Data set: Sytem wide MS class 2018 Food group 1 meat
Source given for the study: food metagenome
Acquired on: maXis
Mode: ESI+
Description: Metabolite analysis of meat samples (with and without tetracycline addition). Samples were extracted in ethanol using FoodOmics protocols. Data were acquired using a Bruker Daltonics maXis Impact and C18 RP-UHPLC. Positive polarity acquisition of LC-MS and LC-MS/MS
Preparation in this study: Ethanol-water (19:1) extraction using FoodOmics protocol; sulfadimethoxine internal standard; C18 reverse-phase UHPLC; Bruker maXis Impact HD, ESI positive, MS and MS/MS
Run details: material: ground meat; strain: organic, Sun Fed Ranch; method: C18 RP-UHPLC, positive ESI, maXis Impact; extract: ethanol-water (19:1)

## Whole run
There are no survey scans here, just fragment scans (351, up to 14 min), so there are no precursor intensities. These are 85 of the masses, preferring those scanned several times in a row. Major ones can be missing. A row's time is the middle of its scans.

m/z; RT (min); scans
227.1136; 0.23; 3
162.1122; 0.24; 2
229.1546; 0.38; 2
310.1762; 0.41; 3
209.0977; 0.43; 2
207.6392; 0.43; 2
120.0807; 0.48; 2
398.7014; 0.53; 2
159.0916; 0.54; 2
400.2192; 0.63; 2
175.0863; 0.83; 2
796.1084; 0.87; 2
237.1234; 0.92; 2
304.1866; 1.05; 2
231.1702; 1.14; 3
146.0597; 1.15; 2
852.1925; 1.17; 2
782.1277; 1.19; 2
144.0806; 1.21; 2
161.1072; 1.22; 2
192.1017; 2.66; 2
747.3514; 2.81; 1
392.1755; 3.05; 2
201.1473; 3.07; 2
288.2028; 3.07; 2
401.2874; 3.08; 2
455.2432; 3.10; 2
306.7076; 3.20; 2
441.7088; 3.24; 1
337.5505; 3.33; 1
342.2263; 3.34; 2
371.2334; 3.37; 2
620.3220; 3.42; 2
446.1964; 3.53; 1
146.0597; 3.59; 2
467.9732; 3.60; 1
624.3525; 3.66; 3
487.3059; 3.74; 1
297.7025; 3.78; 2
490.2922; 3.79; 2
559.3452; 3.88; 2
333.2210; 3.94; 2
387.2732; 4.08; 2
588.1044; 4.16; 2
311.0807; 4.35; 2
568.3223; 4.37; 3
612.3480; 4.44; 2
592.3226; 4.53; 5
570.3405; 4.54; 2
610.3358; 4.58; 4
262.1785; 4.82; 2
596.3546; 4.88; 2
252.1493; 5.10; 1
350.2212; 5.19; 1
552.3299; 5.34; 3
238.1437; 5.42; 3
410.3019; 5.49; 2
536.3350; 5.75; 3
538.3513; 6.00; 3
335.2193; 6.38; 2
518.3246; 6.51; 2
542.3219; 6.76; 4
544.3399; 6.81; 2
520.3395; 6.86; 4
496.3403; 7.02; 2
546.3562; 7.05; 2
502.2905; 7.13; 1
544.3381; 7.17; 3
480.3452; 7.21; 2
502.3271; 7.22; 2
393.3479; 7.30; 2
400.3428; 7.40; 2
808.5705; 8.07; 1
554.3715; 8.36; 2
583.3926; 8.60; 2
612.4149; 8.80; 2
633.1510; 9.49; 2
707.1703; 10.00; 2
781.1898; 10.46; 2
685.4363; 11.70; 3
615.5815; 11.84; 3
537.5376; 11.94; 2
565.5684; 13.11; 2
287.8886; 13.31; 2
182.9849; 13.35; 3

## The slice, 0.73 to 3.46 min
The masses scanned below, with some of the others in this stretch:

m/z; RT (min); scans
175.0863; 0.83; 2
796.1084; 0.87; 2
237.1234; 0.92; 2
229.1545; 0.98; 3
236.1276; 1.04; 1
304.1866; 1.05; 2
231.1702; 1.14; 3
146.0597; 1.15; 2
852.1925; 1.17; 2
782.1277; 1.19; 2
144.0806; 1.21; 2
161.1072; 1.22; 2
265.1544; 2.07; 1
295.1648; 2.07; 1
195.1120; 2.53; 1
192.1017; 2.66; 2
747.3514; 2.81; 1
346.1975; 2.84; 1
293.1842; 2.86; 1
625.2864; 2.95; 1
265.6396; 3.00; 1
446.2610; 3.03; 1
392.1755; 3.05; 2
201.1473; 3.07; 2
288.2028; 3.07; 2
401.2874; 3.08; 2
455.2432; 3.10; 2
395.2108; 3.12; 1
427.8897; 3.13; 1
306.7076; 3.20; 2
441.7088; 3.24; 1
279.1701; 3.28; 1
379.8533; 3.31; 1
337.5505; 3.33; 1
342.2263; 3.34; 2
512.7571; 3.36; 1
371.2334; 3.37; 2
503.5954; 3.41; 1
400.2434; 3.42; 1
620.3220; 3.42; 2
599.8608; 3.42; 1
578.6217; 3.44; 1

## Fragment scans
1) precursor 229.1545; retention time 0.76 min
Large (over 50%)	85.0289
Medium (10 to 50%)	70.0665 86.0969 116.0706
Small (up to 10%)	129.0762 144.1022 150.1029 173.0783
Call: Composition C11H21N2O3+; not identified further.
Peak formulas, by exact mass: m/z 85.0289 C4H5O2+; m/z 86.0969 C5H12N+; m/z 116.0706 C5H10NO2+; m/z 144.1022 C7H14NO2+ (loss of C4H7NO)

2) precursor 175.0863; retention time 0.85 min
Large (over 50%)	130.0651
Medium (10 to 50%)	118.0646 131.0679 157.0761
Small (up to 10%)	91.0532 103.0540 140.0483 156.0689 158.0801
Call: Composition C10H11N2O+; not identified further.
Peak formulas, by exact mass: m/z 103.0540 C8H7+ (loss of C2H4N2O); m/z 118.0646 C8H8N+ (loss of C2H3NO); m/z 130.0651 C9H8N+ (loss of CH3NO); m/z 157.0761 C10H9N2+ (loss of H2O)

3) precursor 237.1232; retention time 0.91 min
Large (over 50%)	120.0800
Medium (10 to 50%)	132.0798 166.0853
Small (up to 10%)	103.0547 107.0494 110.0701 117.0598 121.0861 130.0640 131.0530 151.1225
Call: Likely formula C12H16N2O3 ([M+H]+, ion C12H17N2O3+). Class: Carboxylic acids and derivatives.
Peak formulas, by exact mass: m/z 103.0547 C8H7+; m/z 107.0494 C7H7O+; m/z 120.0800 C8H10N+; m/z 151.1225 C9H15N2+ (loss of C3H2O3)
Chance of each structure for C12H16N2O3 [M+H]+: 2-(ethylcarbamoylamino)-3-phenylpropanoic acid, CCNC(=O)NC(Cc1ccccc1)C(=O)O (0.14); Ala-phe, CC(N)C(=O)NC(Cc1ccccc1)C(=O)O (0.11); beta-Ala-Phe, NCCC(=O)NC(Cc1ccccc1)C(=O)O (0.05); something else (0.70)

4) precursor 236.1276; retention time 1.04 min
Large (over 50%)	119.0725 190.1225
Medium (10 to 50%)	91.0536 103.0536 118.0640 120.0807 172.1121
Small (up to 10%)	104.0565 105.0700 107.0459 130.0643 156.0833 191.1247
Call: Likely formula C13H17NO3 ([M+H]+, ion C13H18NO3+).
Peak formulas, by exact mass: m/z 91.0536 C7H7+; m/z 103.0536 C8H7+; m/z 105.0700 C8H9+; m/z 119.0725 C8H9N+•; m/z 120.0807 C8H10N+; m/z 130.0643 C9H8N+; m/z 172.1121 C12H14N+ (loss of CH2O2 + H2O); m/z 190.1225 C12H16NO+ (loss of CH2O2)
Chance of each structure for C13H17NO3 [M+H]+: CC(=O)C(C)NC(Cc1ccccc1)C(=O)O (in silico) (0.19); something else (0.81)

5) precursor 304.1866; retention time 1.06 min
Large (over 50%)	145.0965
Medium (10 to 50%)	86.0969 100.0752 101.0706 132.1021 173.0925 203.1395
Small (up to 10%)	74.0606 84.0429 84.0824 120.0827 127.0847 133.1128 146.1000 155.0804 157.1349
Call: Likely formula C13H25N3O5 ([M+H]+, ion C13H26N3O5+).
Peak formulas, by exact mass: m/z 74.0606 C3H8NO+; m/z 86.0969 C5H12N+; m/z 100.0752 C5H10NO+; m/z 101.0706 C4H9N2O+; m/z 132.1021 C6H14NO2+; m/z 145.0965 C6H13N2O2+; m/z 173.0925 C7H13N2O3+; m/z 203.1395 C9H19N2O3+
Chance of each structure for C13H25N3O5 [M+H]+: Thr-Ala-Leu, CC(C)CC(NC(=O)C(C)NC(=O)C(N)C(C)O)C(=O)O (0.10); Thr-Ala-Ile, CCC(C)C(NC(=O)C(C)NC(=O)C(N)C(C)O)C(=O)O (0.10); something else (0.80)

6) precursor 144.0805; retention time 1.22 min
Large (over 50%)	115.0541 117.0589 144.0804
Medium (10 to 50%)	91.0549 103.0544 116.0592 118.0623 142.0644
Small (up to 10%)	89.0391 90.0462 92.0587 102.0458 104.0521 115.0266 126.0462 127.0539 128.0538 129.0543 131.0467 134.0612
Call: Composition C10H10N+; not identified further. Class: Indoles and derivatives.
Peak formulas, by exact mass: m/z 89.0391 C7H5+ (loss of C3H5N); m/z 91.0549 C7H7+ (loss of C3H3N); m/z 103.0544 C8H7+ (loss of C2H3N); m/z 115.0541 C9H7+ (loss of CH3N); m/z 127.0539 C10H7+ (loss of NH3); m/z 144.0804 precursor

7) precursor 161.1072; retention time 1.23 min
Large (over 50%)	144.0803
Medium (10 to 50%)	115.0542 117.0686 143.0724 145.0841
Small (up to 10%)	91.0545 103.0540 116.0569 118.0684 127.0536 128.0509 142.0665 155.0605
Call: Likely Tryptamine, NCCc1c[nH]c2ccccc12 (C10H12N2, [M+H]+).
Peak formulas, by exact mass: m/z 91.0545 C7H7+ (loss of C3H6N2); m/z 103.0540 C8H7+ (loss of C2H6N2); m/z 115.0542 C9H7+ (loss of CH6N2); m/z 143.0724 C10H9N+•; m/z 144.0803 C10H10N+ (loss of NH3)
Chance of each structure for C10H12N2 [M+H]+: Tryptamine, NCCc1c[nH]c2ccccc12 (0.83); something else (0.17)

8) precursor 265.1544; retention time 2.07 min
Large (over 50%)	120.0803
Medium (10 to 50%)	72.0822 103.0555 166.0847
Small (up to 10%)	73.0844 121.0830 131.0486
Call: Level 2: Valylphenylalanine | C14H20N2O3 | [M+H]+ | CC(C)C(N)C(=O)NC(Cc1ccccc1)C(=O)O.
Peak formulas, by exact mass: m/z 120.0803 C8H10N+ phenylalanine immonium; m/z 131.0486 C9H7O+

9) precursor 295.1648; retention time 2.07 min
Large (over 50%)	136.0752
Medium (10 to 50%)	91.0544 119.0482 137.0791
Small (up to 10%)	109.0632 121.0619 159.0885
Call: C15H22N2O4, seen as [M+H]+. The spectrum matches H-Tyr-Leu-OH, CC(C)CC(NC(=O)C(N)Cc1ccc(O)cc1)C(=O)O (MSI level 2). The spectrum does not separate it from H-Tyr-Ile-OH (CCC(C)C(NC(=O)C(N)Cc1ccc(O)cc1)C(=O)O).
Peak formulas, by exact mass: m/z 91.0544 C7H7+; m/z 136.0752 C8H10NO+

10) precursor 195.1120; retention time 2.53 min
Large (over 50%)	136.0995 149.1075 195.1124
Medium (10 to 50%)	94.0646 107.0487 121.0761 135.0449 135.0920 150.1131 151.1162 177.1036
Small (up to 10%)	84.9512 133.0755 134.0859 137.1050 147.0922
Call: Likely formula C10H14N2O2 ([M+H]+, ion C10H15N2O2+).
Peak formulas, by exact mass: m/z 94.0646 C6H8N+; m/z 107.0487 C7H7O+ (loss of C3H8N2O); m/z 121.0761 C7H9N2+ (loss of C3H6O2); m/z 133.0755 C8H9N2+ (loss of C2H6O2); m/z 135.0449 C8H7O2+ (loss of C2H8N2); m/z 135.0920 C8H11N2+ (loss of C2H4O2); m/z 136.0995 C8H12N2+•; m/z 147.0922 C9H11N2+ (loss of CH4O2); m/z 149.1075 C9H13N2+ (loss of CH2O2); m/z 195.1124 precursor

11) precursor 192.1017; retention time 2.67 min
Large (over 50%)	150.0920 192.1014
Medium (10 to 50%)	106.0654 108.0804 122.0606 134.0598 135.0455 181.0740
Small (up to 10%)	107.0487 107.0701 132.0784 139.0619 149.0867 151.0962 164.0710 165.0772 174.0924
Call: Composition C11H14NO2+; not identified further. Class: Pyridines and derivatives.
Peak formulas, by exact mass: m/z 106.0654 C7H8N+ (loss of C4H6O2); m/z 107.0487 C7H7O+ (loss of C4H7NO); m/z 108.0804 C7H10N+ (loss of C4H4O2); m/z 122.0606 C7H8NO+ (loss of C4H6O); m/z 134.0598 C8H8NO+ (loss of C3H6O); m/z 150.0920 C9H12NO+ (loss of C2H2O); m/z 164.0710 C9H10NO2+ (loss of C2H4); m/z 174.0924 C11H12NO+ (loss of H2O); m/z 192.1014 precursor

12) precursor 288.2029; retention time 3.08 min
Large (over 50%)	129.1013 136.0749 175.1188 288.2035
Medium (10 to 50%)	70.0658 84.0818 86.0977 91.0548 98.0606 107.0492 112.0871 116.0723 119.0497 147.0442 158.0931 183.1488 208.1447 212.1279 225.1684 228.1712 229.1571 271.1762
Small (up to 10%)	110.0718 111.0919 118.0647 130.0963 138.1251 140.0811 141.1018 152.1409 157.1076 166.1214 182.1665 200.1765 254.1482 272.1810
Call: Composition C12H26N5O3+; not identified further.
Peak formulas, by exact mass: m/z 70.0658 C4H8N+; m/z 84.0818 C5H10N+; m/z 91.0548 C7H7+; m/z 98.0606 C5H8NO+; m/z 107.0492 C7H7O+; m/z 110.0718 C5H8N3+; m/z 111.0919 C6H11N2+; m/z 112.0871 C5H10N3+; m/z 118.0647 C8H8N+; m/z 119.0497 C8H7O+; m/z 136.0749 C8H10NO+; m/z 140.0811 C6H10N3O+; m/z 141.1018 C7H13N2O+; m/z 147.0442 C9H7O2+; m/z 157.1076 C6H13N4O+; m/z 158.0931 C6H12N3O2+; m/z 175.1188 C6H15N4O2+; m/z 183.1488 C10H19N2O+; m/z 200.1765 C10H22N3O+ (loss of C2H4N2O2); m/z 208.1447 C11H18N3O+; m/z 228.1712 C11H22N3O2+ (loss of CH4N2O); m/z 271.1762 C12H23N4O3+ (loss of NH3); m/z 288.2035 precursor

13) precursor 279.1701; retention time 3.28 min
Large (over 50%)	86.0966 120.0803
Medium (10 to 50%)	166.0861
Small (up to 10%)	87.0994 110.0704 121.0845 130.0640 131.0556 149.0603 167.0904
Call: Level 3: C15H22N2O3 | [M+H]+ | H-Leu-Phe-OH or isomer | CC(C)CC(N)C(=O)NC(Cc1ccccc1)C(=O)O.
Peak formulas, by exact mass: m/z 86.0966 C5H12N+; m/z 120.0803 C8H10N+; m/z 166.0861 C9H12NO2+

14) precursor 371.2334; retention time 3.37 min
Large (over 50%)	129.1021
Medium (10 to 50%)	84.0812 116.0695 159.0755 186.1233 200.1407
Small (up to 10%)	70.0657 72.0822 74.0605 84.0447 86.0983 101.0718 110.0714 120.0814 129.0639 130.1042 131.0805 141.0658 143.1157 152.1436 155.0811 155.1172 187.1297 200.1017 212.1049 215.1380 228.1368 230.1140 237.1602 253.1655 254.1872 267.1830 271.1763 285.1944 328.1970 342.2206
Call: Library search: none. No formula scored well. Low-mass fragments fit 101.0718 C4H9N2O+, 84.0812 C5H10N+.

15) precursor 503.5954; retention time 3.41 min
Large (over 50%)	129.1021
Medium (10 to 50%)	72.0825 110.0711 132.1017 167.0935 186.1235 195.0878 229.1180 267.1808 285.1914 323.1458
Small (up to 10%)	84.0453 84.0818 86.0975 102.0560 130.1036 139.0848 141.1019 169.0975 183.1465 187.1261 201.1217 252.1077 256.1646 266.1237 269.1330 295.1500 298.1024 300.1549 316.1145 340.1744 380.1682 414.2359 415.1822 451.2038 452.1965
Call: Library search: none. No formula scored well. Low-mass fragments fit 110.0711 C5H8N3+, 84.0453 C4H6NO+.

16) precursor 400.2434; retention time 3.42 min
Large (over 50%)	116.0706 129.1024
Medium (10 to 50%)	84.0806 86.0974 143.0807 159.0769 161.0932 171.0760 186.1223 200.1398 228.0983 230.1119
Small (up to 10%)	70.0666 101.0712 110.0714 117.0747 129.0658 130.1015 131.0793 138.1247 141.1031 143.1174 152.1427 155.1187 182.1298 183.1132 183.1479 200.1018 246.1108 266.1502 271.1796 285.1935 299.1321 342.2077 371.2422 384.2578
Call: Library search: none. No formula scored well. Low-mass fragments fit 171.0760 C7H11N2O3+, 155.1187 C8H15N2O+, 152.1427 C10H18N+, 143.0807 C6H11N2O2+, 141.1031 C7H13N2O+, 129.0658 C5H9N2O2+, 116.0706 C5H10NO2+, 101.0712 C4H9N2O+, 86.0974 C5H12N+, 84.0806 C5H10N+.

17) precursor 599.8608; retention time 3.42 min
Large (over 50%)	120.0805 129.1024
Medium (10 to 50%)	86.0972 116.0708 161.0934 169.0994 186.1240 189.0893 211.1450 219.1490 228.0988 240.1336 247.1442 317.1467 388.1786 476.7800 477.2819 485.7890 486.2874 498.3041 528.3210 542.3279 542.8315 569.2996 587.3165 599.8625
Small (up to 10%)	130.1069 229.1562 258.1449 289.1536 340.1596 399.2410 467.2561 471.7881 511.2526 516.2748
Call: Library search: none. No formula scored well. Low-mass fragments fit 120.0805 C8H10N+, 116.0708 C5H10NO2+, 86.0972 C5H12N+.

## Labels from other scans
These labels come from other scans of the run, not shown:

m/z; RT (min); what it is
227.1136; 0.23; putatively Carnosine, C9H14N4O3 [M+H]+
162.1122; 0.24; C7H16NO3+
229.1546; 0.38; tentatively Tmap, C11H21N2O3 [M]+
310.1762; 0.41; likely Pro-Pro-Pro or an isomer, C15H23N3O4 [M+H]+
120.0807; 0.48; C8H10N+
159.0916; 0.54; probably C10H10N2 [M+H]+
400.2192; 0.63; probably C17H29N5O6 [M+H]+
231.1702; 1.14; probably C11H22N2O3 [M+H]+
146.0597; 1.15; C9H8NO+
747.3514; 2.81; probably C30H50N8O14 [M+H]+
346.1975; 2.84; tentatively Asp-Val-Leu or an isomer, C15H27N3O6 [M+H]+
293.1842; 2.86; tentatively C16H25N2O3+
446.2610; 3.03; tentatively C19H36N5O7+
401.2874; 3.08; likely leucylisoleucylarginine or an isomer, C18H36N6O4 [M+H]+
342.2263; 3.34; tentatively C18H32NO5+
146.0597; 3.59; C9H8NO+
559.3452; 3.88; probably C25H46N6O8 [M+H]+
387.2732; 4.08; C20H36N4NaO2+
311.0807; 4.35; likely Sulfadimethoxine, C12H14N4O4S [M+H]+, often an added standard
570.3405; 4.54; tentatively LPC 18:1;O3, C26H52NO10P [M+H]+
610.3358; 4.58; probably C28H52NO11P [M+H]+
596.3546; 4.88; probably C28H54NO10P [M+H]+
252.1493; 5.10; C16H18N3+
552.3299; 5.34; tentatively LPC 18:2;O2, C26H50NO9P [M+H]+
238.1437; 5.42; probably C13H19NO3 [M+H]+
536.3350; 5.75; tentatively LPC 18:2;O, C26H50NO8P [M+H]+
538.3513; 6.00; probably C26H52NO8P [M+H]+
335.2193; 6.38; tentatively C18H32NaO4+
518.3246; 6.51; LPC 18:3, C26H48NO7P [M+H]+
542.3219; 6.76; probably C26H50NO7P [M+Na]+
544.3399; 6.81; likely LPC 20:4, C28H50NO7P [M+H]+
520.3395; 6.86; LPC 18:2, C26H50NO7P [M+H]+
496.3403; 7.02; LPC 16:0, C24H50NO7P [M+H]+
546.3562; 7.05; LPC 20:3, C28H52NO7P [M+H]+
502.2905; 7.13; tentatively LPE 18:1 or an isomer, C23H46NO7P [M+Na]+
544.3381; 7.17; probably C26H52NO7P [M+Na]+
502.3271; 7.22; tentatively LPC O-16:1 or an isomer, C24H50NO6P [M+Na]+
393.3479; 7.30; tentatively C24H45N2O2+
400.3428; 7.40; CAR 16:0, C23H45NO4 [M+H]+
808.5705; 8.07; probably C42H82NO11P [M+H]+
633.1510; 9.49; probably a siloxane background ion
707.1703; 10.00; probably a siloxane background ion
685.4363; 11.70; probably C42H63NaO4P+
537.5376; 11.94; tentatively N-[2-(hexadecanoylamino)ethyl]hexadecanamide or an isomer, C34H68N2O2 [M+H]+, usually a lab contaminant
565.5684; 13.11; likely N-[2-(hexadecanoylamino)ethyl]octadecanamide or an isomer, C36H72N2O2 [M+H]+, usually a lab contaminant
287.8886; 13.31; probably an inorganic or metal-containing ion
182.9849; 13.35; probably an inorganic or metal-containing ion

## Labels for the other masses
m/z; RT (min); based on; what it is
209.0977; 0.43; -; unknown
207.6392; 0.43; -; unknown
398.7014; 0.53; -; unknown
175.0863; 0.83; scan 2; C10H11N2O+
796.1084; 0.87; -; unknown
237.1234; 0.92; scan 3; probably C12H16N2O3 [M+H]+
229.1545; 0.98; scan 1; C11H21N2O3+
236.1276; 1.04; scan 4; probably C13H17NO3 [M+H]+
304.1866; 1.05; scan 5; probably C13H25N3O5 [M+H]+
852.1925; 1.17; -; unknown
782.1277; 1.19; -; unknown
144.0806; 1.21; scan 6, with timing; probably [M+H-NH3]+ of the molecule that gives 161.1072 (likely Tryptamine)
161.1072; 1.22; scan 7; likely Tryptamine, C10H12N2 [M+H]+
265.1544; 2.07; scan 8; putatively Valylphenylalanine, C14H20N2O3 [M+H]+
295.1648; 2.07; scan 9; putatively H-Tyr-Leu-OH or an isomer, C15H22N2O4 [M+H]+
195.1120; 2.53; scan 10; probably C10H14N2O2 [M+H]+
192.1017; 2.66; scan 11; C11H14NO2+
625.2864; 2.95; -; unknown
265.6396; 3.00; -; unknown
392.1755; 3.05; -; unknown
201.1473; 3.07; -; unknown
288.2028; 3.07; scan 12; C12H26N5O3+
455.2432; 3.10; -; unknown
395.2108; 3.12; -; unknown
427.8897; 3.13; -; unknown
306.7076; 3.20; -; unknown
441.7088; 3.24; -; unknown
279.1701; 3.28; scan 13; tentatively H-Leu-Phe-OH or an isomer, C15H22N2O3 [M+H]+
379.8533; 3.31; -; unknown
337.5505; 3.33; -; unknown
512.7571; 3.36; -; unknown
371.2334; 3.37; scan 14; unknown
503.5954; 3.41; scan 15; unknown
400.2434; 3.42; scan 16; unknown
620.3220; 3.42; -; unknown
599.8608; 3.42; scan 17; unknown
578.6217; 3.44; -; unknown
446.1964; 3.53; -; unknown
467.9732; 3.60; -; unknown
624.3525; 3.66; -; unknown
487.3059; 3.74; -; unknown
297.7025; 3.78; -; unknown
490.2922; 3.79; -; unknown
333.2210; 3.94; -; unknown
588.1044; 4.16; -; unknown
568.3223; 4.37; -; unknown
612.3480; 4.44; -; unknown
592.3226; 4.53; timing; probably [M+Na]+ of the molecule that gives 570.3405 (tentatively LPC 18:1;O3)
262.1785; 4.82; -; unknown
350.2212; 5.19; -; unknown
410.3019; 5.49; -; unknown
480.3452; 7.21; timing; probably [M+H]+ of the molecule that gives 502.3271 (tentatively LPC O-16:1 or an isomer)
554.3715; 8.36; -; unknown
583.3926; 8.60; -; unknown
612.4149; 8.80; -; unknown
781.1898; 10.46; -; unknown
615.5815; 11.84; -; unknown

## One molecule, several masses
- At 1.22 min, 2 masses probably come from one molecule, likely Tryptamine (C10H12N2): 161.1072 [M+H]+ and 144.0806 [M+H-NH3]+.
- At 4.54 min, 2 masses probably come from one molecule, tentatively LPC 18:1;O3 (C26H52NO10P): 570.3405 [M+H]+ and 592.3226 [M+Na]+.
- At 7.22 min, 2 masses probably come from one molecule, tentatively LPC O-16:1 or an isomer (C24H50NO6P): 502.3271 [M+Na]+ and 480.3452 [M+H]+.